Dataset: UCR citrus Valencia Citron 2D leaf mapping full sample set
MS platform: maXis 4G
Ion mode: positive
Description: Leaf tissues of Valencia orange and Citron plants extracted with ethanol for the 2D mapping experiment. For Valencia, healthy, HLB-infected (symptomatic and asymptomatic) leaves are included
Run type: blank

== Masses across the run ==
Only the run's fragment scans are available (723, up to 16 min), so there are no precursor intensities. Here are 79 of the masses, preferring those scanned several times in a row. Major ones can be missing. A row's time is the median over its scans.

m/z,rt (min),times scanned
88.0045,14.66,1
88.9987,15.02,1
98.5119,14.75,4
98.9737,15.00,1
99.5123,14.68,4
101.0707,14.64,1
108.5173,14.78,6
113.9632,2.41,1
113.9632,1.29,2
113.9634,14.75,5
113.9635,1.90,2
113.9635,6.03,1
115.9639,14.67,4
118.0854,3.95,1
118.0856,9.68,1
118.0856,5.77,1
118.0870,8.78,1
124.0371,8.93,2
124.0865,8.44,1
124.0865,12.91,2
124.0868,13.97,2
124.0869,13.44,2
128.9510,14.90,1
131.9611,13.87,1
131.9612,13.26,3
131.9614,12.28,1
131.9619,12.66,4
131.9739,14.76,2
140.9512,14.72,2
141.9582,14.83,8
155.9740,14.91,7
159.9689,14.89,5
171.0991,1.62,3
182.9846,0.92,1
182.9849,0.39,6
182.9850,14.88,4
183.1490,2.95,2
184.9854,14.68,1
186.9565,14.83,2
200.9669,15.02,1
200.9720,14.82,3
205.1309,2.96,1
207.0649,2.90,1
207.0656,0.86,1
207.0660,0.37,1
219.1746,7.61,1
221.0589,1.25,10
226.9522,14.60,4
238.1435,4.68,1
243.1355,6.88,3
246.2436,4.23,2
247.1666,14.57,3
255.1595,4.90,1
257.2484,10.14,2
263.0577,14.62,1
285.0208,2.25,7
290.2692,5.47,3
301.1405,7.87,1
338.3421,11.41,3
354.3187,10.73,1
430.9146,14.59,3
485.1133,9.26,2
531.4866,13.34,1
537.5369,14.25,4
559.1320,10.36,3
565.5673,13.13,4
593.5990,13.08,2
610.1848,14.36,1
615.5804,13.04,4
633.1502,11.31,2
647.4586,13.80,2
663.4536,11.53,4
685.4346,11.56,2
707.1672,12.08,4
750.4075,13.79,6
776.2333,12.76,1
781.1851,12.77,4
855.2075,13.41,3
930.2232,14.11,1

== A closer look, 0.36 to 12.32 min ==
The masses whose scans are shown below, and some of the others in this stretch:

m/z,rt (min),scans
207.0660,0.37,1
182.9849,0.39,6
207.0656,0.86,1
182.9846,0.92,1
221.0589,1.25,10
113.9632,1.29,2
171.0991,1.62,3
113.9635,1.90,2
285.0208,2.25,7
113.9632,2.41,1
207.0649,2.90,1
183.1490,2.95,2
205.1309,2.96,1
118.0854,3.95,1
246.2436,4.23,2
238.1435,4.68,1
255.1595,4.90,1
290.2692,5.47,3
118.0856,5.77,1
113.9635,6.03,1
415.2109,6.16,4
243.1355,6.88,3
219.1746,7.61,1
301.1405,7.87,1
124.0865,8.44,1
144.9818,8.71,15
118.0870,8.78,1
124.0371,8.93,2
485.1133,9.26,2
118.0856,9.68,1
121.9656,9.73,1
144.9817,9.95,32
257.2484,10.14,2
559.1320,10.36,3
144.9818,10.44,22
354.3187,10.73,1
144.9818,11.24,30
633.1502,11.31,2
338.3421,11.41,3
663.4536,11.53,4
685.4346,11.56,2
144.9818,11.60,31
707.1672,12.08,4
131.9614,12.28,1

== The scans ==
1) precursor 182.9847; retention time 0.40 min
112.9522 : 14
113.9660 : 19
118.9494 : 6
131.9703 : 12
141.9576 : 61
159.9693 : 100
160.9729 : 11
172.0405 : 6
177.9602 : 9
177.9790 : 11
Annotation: Reads as inorganic or metal-containing ion.

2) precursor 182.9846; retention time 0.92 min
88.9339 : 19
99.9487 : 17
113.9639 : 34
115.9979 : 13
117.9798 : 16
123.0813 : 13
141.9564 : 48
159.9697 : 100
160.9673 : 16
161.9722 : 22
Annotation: Reads as inorganic or metal-containing ion. A better scan would help confirm this.

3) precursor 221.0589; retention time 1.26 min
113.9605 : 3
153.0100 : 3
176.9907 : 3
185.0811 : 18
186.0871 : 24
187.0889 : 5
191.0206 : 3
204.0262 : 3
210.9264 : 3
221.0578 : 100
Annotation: Composition C10H10ClN4+; not identified further. A better scan would help confirm this.

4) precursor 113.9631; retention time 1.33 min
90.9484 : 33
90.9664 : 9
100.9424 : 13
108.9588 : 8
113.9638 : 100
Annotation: Reads as inorganic or metal-containing ion.

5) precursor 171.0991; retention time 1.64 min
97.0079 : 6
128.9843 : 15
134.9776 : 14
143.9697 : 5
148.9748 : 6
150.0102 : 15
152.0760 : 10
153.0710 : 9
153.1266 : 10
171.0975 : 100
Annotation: Composition C7H16NaO3+; not identified further. Another ion of the same compound would help confirm this.

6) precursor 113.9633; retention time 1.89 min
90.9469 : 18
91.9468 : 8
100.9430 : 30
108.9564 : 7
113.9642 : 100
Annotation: Reads as iron adduct ion (FeC2H4NO+). A better scan would help confirm this.

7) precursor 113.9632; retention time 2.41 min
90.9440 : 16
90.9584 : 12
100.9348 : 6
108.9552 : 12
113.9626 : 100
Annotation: Reads as inorganic or metal-containing ion. A better scan would help confirm this.

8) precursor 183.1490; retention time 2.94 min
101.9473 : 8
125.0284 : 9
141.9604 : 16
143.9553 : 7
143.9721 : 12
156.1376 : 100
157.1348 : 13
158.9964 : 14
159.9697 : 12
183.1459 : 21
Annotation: Composition C10H19N2O+; not identified further. A better scan would help confirm this.
Annotated peaks: 156.1376: C9H18NO+ (HCN lost)

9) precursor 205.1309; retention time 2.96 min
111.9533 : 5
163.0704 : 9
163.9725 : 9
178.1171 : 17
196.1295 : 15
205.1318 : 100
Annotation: Composition C10H18N2NaO+; not identified further. A better scan would help confirm this.

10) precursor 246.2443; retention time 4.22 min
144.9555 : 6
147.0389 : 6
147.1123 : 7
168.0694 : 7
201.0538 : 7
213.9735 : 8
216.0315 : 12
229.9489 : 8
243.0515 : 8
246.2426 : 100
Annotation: Ion formula probably C14H32NO2+. A better scan would help confirm this.

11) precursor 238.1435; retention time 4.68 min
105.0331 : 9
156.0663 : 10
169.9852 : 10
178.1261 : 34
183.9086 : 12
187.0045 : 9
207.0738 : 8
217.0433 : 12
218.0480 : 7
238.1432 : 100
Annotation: Composition C13H20NO3+; not identified further. A better scan would help confirm this.

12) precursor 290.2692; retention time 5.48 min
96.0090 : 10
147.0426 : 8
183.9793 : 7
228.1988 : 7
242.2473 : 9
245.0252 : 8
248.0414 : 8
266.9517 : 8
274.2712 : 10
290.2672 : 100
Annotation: Ion formula probably C16H36NO3+.

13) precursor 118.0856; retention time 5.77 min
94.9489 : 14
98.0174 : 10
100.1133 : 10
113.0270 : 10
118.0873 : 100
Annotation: Ion formula probably C5H12NO2+.

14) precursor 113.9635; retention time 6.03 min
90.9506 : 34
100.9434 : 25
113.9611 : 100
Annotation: Reads as inorganic or metal-containing ion. A better scan would help confirm this.

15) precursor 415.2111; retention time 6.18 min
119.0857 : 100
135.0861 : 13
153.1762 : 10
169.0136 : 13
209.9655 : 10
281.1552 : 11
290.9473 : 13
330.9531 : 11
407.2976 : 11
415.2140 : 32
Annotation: Ion formula probably C24H31O6+.
Annotated peaks: 415.2140: C24H31O6+ precursor; 169.0136: C7H5O5+; 119.0857: C9H11+
Candidates, with the chance of each: Schizandrin, COc1cc2c(c(OC)c1OC)-c1c(cc(OC)c(OC)c1OC)CC(C)(O)C(C)C2 as [M+H-H2O]+ (0.26); Dimethyldibenzylidene sorbitol, Cc1ccc(C2OC3COC(c4ccc(C)c(C)c4)OC3C(C(O)CO)O2)cc1C as [M+H]+ (0.05); something else (0.69)

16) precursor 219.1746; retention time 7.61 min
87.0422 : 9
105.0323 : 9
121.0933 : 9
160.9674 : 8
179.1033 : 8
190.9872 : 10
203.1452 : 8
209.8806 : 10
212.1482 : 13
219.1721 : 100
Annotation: Ion formula probably C15H23O+. A better scan would help confirm this.

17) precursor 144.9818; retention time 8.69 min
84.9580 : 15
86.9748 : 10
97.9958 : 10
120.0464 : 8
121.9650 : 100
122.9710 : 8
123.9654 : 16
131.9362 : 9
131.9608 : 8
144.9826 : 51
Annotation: Reads as inorganic or metal-containing ion.

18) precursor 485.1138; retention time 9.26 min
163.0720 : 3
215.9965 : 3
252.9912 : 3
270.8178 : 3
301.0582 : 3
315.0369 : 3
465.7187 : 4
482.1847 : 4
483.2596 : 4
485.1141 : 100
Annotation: Ion formula probably C23H21F3N2NaO3S+. Another ion of the same compound would help confirm this.

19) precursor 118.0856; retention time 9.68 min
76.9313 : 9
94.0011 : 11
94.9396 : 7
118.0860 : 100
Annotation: Ion formula probably C5H12NO2+.

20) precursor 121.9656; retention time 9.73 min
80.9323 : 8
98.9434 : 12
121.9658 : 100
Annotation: Reads as inorganic or metal-containing ion. A better scan would help confirm this.

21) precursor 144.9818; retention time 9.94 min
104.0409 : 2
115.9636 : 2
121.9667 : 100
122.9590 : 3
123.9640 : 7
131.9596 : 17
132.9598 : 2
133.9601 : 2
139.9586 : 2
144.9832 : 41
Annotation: Reads as inorganic or metal-containing ion.

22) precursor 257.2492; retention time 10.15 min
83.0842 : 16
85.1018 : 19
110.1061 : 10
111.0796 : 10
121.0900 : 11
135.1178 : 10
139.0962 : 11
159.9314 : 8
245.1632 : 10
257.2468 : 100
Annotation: Composition C16H33O2+; not identified further. A better scan would help confirm this.

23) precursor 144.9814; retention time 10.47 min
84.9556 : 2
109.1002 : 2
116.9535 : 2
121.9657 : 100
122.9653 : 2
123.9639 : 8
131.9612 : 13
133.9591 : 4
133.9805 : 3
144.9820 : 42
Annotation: Reads as inorganic or metal-containing ion.

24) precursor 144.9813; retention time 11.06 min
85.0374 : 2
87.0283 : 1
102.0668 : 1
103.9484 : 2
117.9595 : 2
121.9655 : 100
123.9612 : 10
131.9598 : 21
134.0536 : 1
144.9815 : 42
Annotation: Reads as inorganic or metal-containing ion.

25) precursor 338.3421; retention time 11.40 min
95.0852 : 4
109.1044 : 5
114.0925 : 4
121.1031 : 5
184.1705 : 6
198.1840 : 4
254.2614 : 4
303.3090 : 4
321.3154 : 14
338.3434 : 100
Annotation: Likely the lipid FA 22:1 amide (C22H43NO, [M+H]+).

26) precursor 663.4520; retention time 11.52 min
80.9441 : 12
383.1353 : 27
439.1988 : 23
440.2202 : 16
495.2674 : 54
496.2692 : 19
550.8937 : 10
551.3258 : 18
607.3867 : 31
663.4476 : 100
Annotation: C42H64O4P+; most likely C42H63O4P as [M+H]+. No structure assigned.

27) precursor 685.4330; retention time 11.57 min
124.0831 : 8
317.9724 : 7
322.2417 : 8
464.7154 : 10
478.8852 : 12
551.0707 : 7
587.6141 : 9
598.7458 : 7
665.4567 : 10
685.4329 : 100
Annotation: Appears at about the same time as scan 26, and together they fit one molecule, C42H63O4P, as [M+H]+ there and [M+Na]+ here. That would make the ion C42H63NaO4P+.

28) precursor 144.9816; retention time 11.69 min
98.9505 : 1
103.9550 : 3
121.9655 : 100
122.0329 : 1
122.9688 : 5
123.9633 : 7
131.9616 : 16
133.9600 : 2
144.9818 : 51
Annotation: Reads as inorganic or metal-containing ion.

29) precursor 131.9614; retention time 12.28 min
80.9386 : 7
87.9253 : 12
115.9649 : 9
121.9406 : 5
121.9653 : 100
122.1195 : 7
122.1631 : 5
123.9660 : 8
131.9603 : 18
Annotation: Reads as inorganic or metal-containing ion. A better scan would help confirm this.

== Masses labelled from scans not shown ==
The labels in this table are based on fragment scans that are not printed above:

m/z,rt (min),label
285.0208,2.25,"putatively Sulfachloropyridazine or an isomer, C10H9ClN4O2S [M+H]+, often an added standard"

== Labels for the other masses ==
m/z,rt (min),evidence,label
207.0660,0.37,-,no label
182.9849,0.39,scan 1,probably an inorganic or metal-containing ion
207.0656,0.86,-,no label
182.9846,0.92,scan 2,probably an inorganic or metal-containing ion
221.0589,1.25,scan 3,probably C10H10ClN4+
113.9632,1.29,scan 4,probably an inorganic or metal-containing ion
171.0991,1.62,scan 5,probably C7H16NaO3+
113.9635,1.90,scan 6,probably an iron adduct ion
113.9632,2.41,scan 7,probably an inorganic or metal-containing ion
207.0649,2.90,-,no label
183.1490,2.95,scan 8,probably C10H19N2O+
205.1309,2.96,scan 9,probably C10H18N2NaO+
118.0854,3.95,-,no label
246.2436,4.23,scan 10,tentatively C14H32NO2+
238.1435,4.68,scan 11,probably C13H20NO3+
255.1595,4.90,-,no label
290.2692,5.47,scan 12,tentatively C16H36NO3+
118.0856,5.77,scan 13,tentatively C5H12NO2+
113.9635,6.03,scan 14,probably an inorganic or metal-containing ion
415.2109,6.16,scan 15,tentatively C24H31O6+
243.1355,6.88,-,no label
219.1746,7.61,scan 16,tentatively C15H23O+
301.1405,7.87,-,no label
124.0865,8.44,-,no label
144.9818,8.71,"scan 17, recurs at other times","probably an inorganic or metal-containing ion (perhaps background, or a peak's tail)"
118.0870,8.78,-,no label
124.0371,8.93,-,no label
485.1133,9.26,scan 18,tentatively C23H21F3N2NaO3S+
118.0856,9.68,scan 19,tentatively C5H12NO2+
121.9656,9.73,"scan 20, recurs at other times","probably an inorganic or metal-containing ion (perhaps background, or a peak's tail)"
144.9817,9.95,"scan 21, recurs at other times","probably an inorganic or metal-containing ion (perhaps background, or a peak's tail)"
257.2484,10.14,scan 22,probably C16H33O2+
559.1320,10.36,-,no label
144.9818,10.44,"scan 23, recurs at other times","probably an inorganic or metal-containing ion (perhaps background, or a peak's tail)"
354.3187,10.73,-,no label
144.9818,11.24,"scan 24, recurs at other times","probably an inorganic or metal-containing ion (perhaps background, or a peak's tail)"
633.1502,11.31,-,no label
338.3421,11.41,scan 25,"likely FA 22:1 amide, C22H43NO [M+H]+, usually a lab contaminant"
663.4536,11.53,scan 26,probably C42H63O4P [M+H]+
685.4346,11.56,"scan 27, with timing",probably [M+Na]+ of the molecule that gives 663.4536 (C42H63O4P)
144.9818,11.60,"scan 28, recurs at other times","probably an inorganic or metal-containing ion (perhaps background, or a peak's tail)"
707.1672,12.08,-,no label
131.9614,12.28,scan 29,probably an inorganic or metal-containing ion

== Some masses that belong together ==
- At 11.53 min, 2 masses probably come from one molecule, C42H63O4P: 663.4536 [M+H]+ and 685.4346 [M+Na]+.